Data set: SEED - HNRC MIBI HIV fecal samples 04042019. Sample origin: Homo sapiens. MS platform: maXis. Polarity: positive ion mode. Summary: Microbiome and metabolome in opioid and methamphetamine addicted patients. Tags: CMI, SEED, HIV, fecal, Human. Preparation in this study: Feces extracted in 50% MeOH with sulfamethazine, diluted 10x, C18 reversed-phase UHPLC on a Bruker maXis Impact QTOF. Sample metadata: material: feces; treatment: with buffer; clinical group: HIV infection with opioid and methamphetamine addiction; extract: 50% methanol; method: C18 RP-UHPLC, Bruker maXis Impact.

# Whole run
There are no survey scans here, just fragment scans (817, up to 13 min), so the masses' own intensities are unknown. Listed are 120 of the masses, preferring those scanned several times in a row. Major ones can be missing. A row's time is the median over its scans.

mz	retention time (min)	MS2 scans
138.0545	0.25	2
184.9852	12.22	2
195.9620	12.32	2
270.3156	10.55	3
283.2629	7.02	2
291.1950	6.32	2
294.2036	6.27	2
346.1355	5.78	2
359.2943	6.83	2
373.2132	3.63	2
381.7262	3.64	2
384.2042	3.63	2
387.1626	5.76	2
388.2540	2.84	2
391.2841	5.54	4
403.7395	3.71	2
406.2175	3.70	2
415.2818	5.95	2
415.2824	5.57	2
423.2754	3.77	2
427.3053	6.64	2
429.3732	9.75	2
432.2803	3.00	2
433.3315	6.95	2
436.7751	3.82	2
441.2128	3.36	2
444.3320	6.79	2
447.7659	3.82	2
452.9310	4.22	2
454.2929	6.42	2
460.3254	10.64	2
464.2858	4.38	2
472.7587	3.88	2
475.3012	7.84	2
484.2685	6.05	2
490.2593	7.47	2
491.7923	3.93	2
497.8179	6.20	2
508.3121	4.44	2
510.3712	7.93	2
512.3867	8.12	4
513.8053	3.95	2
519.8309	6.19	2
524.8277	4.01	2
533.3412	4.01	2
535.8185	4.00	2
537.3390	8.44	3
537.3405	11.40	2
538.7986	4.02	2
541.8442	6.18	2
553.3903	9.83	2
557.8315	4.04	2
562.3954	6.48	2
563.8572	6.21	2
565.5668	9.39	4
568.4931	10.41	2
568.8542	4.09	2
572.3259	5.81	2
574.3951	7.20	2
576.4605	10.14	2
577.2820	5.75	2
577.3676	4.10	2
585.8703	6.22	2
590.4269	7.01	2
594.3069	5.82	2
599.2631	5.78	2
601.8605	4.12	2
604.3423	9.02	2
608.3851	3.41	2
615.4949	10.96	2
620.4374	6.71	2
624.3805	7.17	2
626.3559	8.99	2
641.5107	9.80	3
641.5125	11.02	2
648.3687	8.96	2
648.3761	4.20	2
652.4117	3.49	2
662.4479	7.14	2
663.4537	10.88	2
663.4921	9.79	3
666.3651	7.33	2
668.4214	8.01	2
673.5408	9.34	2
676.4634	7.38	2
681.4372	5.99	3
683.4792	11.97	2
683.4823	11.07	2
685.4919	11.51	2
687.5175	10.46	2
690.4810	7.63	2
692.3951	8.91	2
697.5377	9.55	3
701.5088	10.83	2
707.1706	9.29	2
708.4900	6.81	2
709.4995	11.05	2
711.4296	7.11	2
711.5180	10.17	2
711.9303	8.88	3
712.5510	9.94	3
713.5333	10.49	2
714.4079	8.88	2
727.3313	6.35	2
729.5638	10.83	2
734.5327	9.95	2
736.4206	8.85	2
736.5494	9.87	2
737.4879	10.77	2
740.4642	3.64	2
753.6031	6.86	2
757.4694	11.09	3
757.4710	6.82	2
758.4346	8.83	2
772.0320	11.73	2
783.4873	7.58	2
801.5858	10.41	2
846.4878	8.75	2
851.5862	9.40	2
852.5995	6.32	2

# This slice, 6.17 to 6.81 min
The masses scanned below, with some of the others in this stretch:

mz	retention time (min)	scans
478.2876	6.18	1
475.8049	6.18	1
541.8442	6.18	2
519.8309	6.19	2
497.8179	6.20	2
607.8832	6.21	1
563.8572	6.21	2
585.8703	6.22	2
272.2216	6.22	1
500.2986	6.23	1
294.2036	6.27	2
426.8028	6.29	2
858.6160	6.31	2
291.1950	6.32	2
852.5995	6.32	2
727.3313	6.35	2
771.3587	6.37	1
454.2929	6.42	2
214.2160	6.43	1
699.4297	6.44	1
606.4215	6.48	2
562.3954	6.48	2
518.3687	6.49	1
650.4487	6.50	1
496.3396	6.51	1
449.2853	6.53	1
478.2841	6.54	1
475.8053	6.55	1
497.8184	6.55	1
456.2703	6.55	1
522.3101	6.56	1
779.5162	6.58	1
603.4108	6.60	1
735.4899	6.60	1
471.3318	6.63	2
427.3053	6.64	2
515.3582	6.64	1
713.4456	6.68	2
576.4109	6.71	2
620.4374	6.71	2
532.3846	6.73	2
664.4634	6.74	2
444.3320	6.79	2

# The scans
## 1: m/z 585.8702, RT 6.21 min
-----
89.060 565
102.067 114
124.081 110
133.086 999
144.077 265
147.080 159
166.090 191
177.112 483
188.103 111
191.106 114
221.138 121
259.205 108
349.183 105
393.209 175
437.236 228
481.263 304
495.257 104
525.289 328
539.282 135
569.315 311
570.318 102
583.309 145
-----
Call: Fragments with one fitting formula: 144.077 C5H10N3O2+, 133.086 C6H13O3+, 89.060 C4H9O2+.

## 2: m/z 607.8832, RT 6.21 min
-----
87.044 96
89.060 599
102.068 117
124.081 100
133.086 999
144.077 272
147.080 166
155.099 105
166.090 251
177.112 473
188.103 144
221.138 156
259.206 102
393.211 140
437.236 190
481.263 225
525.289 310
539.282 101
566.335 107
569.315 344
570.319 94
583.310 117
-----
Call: Fragments with one fitting formula: 144.077 C5H10N3O2+, 133.086 C6H13O3+, 89.060 C4H9O2+, 87.044 C4H7O2+.

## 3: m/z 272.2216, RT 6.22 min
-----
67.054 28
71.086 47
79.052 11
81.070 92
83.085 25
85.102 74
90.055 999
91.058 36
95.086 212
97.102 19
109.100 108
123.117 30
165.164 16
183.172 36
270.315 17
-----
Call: Likely 2-(dodecanoylamino)propanoic acid, CCCCCCCCCCCC(=O)NC(C)C(=O)O or a close isomer (C15H29NO3, [M+H]+). Likely class: Carboxylic acids and derivatives.
Peak formulas, by exact mass:
109.100: C8H13+ (C7H17NO3 lost)
95.086: C7H11+ (C8H19NO3 lost)
90.055: C3H8NO2+ (C12H22O lost)
81.070: C6H9+ (C9H21NO3 lost)
71.086: C5H11+
Ranked candidates for C15H29NO3 [M+H]+:
2-(dodecanoylamino)propanoic acid, CCCCCCCCCCCC(=O)NC(C)C(=O)O (0.41)
N-Dodecanoyl-N-methylglycine, CCCCCCCCCCCC(=O)N(C)CC(=O)O (0.17)
other (0.42)

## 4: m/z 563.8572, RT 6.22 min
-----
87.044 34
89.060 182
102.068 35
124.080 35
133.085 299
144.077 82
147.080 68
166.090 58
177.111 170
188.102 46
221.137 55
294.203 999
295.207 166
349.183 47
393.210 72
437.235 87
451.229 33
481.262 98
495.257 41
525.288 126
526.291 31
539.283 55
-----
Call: Fragments with one fitting formula: 133.085 C6H13O3+, 89.060 C4H9O2+.

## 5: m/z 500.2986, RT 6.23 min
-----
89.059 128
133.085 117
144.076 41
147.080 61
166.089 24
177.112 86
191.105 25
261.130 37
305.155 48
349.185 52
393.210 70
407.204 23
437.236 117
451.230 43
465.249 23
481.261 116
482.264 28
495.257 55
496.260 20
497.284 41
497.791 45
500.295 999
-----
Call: Fragments with one fitting formula: 144.076 C5H10N3O2+, 89.059 C4H9O2+.

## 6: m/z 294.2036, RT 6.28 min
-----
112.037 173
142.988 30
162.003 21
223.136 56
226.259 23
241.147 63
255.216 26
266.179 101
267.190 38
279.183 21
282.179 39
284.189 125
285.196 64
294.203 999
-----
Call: Comes out with scan 3, and together they fit one molecule, C15H29NO3, as [M+H]+ there and [M+Na]+ here. From this scan alone: Likely N-Dodecanoyl-N-methylglycine, CCCCCCCCCCCC(=O)N(C)CC(=O)O or a close isomer (C15H29NO3, [M+Na]+).

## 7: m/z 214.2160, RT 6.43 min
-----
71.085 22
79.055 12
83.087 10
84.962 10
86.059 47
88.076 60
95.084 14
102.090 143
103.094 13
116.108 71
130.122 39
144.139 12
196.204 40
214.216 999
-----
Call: Likely formula C13H27NO ([M+H]+, ion C13H28NO+). This scan alone may not settle the call.
Peak formulas, by exact mass:
214.216: C13H28NO+ (precursor)
130.122: C7H16NO+ (C6H12 lost)
102.090: C5H12NO+ (C8H16 lost)
95.084: C7H11+
88.076: C4H10NO+ (C9H18 lost)
79.055: C6H7+
71.085: C5H11+ (C8H17NO lost)
Ranked candidates for C13H27NO [M+H]+:
Tridecanamide, CCCCCCCCCCCCC(N)=O (0.20)
N-methyldodecanamide, CCCCCCCCCCCC(=O)NC (0.08)
N-undecylacetamide, CCCCCCCCCCCNC(C)=O (in silico) (0.03)
other (0.69)

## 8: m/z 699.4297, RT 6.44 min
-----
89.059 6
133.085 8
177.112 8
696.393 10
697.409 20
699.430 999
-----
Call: Best ion formula, uncertain: C35H64NaO12+. Another ion of the same compound would help confirm this.

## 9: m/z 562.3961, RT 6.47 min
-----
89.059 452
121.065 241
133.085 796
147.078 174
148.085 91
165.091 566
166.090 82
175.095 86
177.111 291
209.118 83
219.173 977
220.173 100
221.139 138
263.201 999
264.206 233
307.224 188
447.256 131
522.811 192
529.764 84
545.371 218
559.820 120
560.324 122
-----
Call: Fragments with one fitting formula: 121.065 C8H9O+, 89.059 C4H9O2+.

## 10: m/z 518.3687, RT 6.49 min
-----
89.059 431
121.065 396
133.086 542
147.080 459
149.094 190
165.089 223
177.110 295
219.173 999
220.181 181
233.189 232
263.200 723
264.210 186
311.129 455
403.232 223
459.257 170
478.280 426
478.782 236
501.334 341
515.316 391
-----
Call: Best ion formula, uncertain: C27H52NO8+. This scan alone may not settle the call.
Peak formulas, by exact mass:
403.232: C20H35O8+ (C7H17N lost)
263.200: C17H27O2+
233.189: C16H25O+
220.181: C15H24O+•
219.173: C15H23O+
147.080: C10H11O+
121.065: C8H9O+
Ranked candidates for C27H48O8 [M+NH4]+:
CC(C)(C)C(C)(C)c1ccc(OCCOCCOCCOCCOCCOCCOCCO)cc1 (0.15)
CCCCCCCOCCOCCOCCOCCOCCOCCOCCOc1ccccc1 (0.03)
other (0.82)

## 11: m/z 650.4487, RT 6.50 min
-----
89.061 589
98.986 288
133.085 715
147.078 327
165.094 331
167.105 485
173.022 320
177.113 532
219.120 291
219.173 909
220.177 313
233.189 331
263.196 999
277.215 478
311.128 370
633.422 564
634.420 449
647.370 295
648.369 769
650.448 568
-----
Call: Best ion formula, uncertain: C33H64NO11+. This scan alone may not settle the call.

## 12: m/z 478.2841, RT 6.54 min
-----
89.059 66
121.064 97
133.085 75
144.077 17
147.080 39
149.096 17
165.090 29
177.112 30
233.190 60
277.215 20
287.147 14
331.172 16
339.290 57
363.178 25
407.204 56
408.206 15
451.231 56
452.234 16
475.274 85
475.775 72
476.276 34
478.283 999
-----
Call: Fragments with one fitting formula: 149.096 C10H13O+, 121.064 C8H9O+, 89.059 C4H9O2+.

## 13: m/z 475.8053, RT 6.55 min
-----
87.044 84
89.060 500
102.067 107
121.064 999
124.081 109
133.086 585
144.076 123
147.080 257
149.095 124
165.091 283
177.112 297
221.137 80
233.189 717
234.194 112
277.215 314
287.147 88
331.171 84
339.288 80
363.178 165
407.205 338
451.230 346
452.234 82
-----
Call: Fragments with one fitting formula: 144.076 C5H10N3O2+, 133.086 C6H13O3+, 121.064 C8H9O+, 89.060 C4H9O2+, 87.044 C4H7O2+.

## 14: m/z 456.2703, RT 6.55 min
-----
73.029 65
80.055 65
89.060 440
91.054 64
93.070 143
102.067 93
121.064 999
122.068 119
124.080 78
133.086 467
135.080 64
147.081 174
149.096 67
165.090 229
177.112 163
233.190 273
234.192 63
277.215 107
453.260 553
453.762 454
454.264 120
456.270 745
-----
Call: Fragments with one fitting formula: 149.096 C10H13O+, 135.080 C9H11O+, 133.086 C6H13O3+, 121.064 C8H9O+, 93.070 C7H9+, 91.054 C7H7+, 89.060 C4H9O2+.

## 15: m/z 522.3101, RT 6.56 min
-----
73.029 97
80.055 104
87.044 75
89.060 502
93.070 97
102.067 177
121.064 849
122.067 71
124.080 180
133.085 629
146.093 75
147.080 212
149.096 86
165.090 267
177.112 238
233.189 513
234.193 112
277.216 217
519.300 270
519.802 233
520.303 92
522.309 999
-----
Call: Fragments with one fitting formula: 149.096 C10H13O+, 133.085 C6H13O3+, 121.064 C8H9O+, 93.070 C7H9+, 89.060 C4H9O2+, 87.044 C4H7O2+.

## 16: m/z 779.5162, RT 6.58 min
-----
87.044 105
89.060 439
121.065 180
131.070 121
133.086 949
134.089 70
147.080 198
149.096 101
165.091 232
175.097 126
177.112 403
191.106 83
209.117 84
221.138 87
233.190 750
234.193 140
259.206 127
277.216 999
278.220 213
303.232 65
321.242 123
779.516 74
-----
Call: Best ion formula, uncertain: C40H75O14+.
Peak formulas, by exact mass:
779.516: C40H75O14+ (precursor)
321.242: C20H33O3+
303.232: C20H31O2+
277.216: C18H29O2+
259.206: C18H27O+
233.190: C16H25O+
221.138: C10H21O5+
209.117: C12H17O3+
191.106: C12H15O2+
177.112: C8H17O4+
175.097: C8H15O4+
165.091: C10H13O2+
149.096: C10H13O+
147.080: C10H11O+
133.086: C6H13O3+
131.070: C6H11O3+
121.065: C8H9O+
89.060: C4H9O2+
87.044: C4H7O2+

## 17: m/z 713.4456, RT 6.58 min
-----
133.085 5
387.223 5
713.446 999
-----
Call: Likely formula C36H66O12 ([M+Na]+, ion C36H66NaO12+). Another ion of the same compound would help confirm this.
Peak formulas, by exact mass:
713.446: C36H66NaO12+ (precursor)
387.223: C16H35O10+
133.085: C6H13O3+

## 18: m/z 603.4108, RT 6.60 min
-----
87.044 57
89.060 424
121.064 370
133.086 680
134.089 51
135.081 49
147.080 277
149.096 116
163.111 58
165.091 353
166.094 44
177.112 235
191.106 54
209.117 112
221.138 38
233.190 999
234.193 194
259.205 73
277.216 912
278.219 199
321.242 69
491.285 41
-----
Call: Tentatively Igepal CA, CC(C)(C)CC(C)(C)c1ccc(OCCOCCOCCOCCOCCOCCOCCOCCOCCO)cc1 (C32H58O10, [M+H]+).
Peak formulas, by exact mass:
491.285: C24H43O10+ (C8H16 lost)
321.242: C20H33O3+
277.216: C18H29O2+
259.205: C18H27O+
233.190: C16H25O+
209.117: C12H17O3+
191.106: C12H15O2+
177.112: C8H17O4+
165.091: C10H13O2+
163.111: C11H15O+
149.096: C10H13O+
147.080: C10H11O+
135.081: C9H11O+
133.086: C6H13O3+
121.064: C8H9O+
89.060: C4H9O2+
87.044: C4H7O2+
Ranked candidates for C32H58O10 [M+H]+:
Igepal CA, CC(C)(C)CC(C)(C)c1ccc(OCCOCCOCCOCCOCCOCCOCCOCCOCCO)cc1 (0.54)
other (0.46)

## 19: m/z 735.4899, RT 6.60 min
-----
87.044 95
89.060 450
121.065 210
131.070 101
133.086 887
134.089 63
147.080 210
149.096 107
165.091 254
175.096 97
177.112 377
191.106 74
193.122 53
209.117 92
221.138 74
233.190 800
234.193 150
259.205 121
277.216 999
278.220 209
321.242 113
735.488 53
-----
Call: Tentatively CCCCCCCCc1ccc(OCCOCCOCCOCCOCCOCCOCCOCCOCCOCCOCCOCCO)cc1 or a related isomer (C38H70O13, [M+H]+).
Peak formulas, by exact mass:
735.488: C38H71O13+ (precursor)
321.242: C20H33O3+
277.216: C18H29O2+
259.205: C18H27O+
233.190: C16H25O+
221.138: C10H21O5+
209.117: C12H17O3+
193.122: C12H17O2+
191.106: C12H15O2+
177.112: C8H17O4+
175.096: C8H15O4+
165.091: C10H13O2+
149.096: C10H13O+
147.080: C10H11O+
133.086: C6H13O3+
131.070: C6H11O3+
121.065: C8H9O+
89.060: C4H9O2+
87.044: C4H7O2+

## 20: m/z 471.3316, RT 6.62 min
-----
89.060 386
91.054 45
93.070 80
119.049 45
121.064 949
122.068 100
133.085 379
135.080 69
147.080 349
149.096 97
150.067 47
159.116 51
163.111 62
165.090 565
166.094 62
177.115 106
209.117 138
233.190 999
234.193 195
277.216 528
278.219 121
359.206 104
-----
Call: Tentatively CC(C)(C)CC(C)(C)c1ccc(OCCOCCOCCOCCOCCOCCO)cc1 (C26H46O7, [M+H]+).
Peak formulas, by exact mass:
359.206: C18H31O7+ (C8H16 lost)
277.216: C18H29O2+ (C8H18O5 lost)
233.190: C16H25O+
209.117: C12H17O3+
165.090: C10H13O2+
163.111: C11H15O+
159.116: C12H15+
149.096: C10H13O+
147.080: C10H11O+
135.080: C9H11O+
121.064: C8H9O+
119.049: C8H7O+
93.070: C7H9+
91.054: C7H7+
Ranked candidates for C26H46O7 [M+H]+:
CC(C)(C)CC(C)(C)c1ccc(OCCOCCOCCOCCOCCOCCO)cc1 (0.64)
other (0.36)

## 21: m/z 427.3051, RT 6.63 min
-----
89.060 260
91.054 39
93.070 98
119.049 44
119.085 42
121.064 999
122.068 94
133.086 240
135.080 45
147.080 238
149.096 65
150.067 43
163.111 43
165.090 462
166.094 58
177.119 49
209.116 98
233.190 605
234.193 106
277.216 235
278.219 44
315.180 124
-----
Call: Likely CC(C)(C)CC(C)(C)c1ccc(OCCOCCOCCOCCOCCO)cc1 (C24H42O6, [M+H]+). Likely class: Benzene and substituted derivatives.
Peak formulas, by exact mass:
315.180: C16H27O6+ (C8H16 lost)
277.216: C18H29O2+ (C6H14O4 lost)
233.190: C16H25O+ (C8H18O5 lost)
209.116: C12H17O3+
165.090: C10H13O2+
163.111: C11H15O+
149.096: C10H13O+
147.080: C10H11O+
135.080: C9H11O+
121.064: C8H9O+
119.085: C9H11+
119.049: C8H7O+
93.070: C7H9+
Ranked candidates for C24H42O6 [M+H]+:
CC(C)(C)CC(C)(C)c1ccc(OCCOCCOCCOCCOCCO)cc1 (0.72)
CCCCCC(C)(C)c1ccc(OCCOCCOCCOCCOCCO)cc1 (0.03)
other (0.25)

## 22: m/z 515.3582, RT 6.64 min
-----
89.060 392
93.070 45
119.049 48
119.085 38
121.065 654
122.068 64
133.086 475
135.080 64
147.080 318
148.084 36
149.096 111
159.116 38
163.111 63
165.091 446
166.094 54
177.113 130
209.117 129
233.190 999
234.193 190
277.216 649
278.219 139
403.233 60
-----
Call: Tentatively CC(C)(C)CC(C)(C)c1ccc(OCCOCCOCCOCCOCCOCCOCCO)cc1 (C28H50O8, [M+H]+).
Peak formulas, by exact mass:
403.233: C20H35O8+ (C8H16 lost)
277.216: C18H29O2+
233.190: C16H25O+
209.117: C12H17O3+
165.091: C10H13O2+
163.111: C11H15O+
149.096: C10H13O+
147.080: C10H11O+
135.080: C9H11O+
121.065: C8H9O+
119.049: C8H7O+
93.070: C7H9+
Ranked candidates for C28H50O8 [M+H]+:
CC(C)(C)CC(C)(C)c1ccc(OCCOCCOCCOCCOCCOCCOCCO)cc1 (0.65)
CCCCCCCCc1ccc(OCCOCCOCCOCCOCCOCCOCCO)cc1 (0.03)
other (0.32)

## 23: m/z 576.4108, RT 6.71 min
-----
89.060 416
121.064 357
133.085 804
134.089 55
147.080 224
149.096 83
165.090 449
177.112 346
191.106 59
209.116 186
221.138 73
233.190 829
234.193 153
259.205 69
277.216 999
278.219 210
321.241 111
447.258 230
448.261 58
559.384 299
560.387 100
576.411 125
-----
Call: Tentatively Anapoe-X-114, CC(C)(C)CC(C)(C)c1ccc(OCCOCCOCCOCCOCCOCCOCCOCCO)cc1 (C30H54O9, [M+NH4]+). Likely class: Benzene and substituted derivatives.
Peak formulas, by exact mass:
576.411: C30H58NO9+ (precursor)
559.384: C30H55O9+ (NH3 lost)
447.258: C22H39O9+ (C8H19N lost)
277.216: C18H29O2+
259.205: C18H27O+
233.190: C16H25O+
221.138: C10H21O5+
209.116: C12H17O3+
191.106: C12H15O2+
177.112: C8H17O4+
165.090: C10H13O2+
149.096: C10H13O+
147.080: C10H11O+
133.085: C6H13O3+
121.064: C8H9O+
89.060: C4H9O2+
Ranked candidates for C30H54O9 [M+NH4]+:
Anapoe-X-114, CC(C)(C)CC(C)(C)c1ccc(OCCOCCOCCOCCOCCOCCOCCOCCO)cc1 (0.59)
other (0.41)

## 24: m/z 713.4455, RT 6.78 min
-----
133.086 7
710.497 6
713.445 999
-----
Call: Likely formula C36H66O12 ([M+Na]+, ion C36H66NaO12+). Another ion of the same compound would help confirm this.
Peak formulas, by exact mass:
713.445: C36H66NaO12+ (precursor)
133.086: C6H13O3+

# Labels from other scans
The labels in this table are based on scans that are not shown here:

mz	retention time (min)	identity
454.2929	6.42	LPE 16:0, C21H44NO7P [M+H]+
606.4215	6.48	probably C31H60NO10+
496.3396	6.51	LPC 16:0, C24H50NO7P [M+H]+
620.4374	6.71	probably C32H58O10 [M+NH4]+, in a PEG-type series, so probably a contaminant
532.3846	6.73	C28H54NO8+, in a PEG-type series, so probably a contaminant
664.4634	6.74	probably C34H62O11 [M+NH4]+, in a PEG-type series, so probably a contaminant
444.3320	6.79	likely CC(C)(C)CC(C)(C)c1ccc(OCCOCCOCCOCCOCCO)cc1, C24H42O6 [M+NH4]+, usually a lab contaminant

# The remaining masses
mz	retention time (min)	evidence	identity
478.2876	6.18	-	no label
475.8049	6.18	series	probably a PEG-type polymer or detergent, one of a series 44.026 Da apart in neutral mass
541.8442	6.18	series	probably a PEG-type polymer or detergent, one of a series 44.026 Da apart in neutral mass
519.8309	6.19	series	probably a PEG-type polymer or detergent, one of a series 44.026 Da apart in neutral mass
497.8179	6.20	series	probably a PEG-type polymer or detergent, one of a series 44.026 Da apart in neutral mass
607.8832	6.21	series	probably a PEG-type polymer or detergent, one of a series 44.026 Da apart in neutral mass
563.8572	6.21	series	probably a PEG-type polymer or detergent, one of a series 44.026 Da apart in neutral mass
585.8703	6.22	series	probably a PEG-type polymer or detergent, one of a series 44.026 Da apart in neutral mass
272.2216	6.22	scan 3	likely 2-(dodecanoylamino)propanoic acid or an isomer, C15H29NO3 [M+H]+
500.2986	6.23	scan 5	no label
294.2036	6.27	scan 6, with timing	likely N-Dodecanoyl-N-methylglycine or an isomer, C15H29NO3 [M+Na]+, usually a lab contaminant, though it may just be [M+Na]+ of the molecule that gives 272.2216 (likely 2-(dodecanoylamino)propanoic acid or an isomer)
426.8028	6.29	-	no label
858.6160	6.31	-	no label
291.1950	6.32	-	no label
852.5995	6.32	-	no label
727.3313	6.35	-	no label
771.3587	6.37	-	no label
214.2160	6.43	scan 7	probably C13H27NO [M+H]+
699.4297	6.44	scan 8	tentatively C35H64NaO12+
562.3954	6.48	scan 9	no label
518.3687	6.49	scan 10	tentatively C27H52NO8+
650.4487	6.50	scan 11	tentatively C33H64NO11+
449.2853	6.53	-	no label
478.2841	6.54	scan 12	no label
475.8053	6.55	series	probably a PEG-type polymer or detergent, one of a series 44.026 Da apart in neutral mass
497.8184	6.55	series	probably a PEG-type polymer or detergent, one of a series 44.026 Da apart in neutral mass
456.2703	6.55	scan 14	no label
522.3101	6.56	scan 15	no label
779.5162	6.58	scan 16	tentatively C40H75O14+
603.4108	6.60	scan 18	tentatively Igepal CA, C32H58O10 [M+H]+, usually a lab contaminant
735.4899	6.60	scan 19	tentatively CCCCCCCCc1ccc(OCCOCCOCCOCCOCCOCCOCCOCCOCCOCCOCCOCCO)cc1 or an isomer, C38H70O13 [M+H]+, usually a lab contaminant
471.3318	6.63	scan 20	tentatively CC(C)(C)CC(C)(C)c1ccc(OCCOCCOCCOCCOCCOCCO)cc1, C26H46O7 [M+H]+, usually a lab contaminant
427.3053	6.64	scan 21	likely CC(C)(C)CC(C)(C)c1ccc(OCCOCCOCCOCCOCCO)cc1, C24H42O6 [M+H]+, usually a lab contaminant
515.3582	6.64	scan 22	tentatively CC(C)(C)CC(C)(C)c1ccc(OCCOCCOCCOCCOCCOCCOCCO)cc1, C28H50O8 [M+H]+, usually a lab contaminant
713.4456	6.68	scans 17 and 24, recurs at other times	probably C36H66O12 [M+Na]+ (perhaps background, or a peak's tail)
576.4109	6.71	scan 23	tentatively Anapoe-X-114, C30H54O9 [M+NH4]+, usually a lab contaminant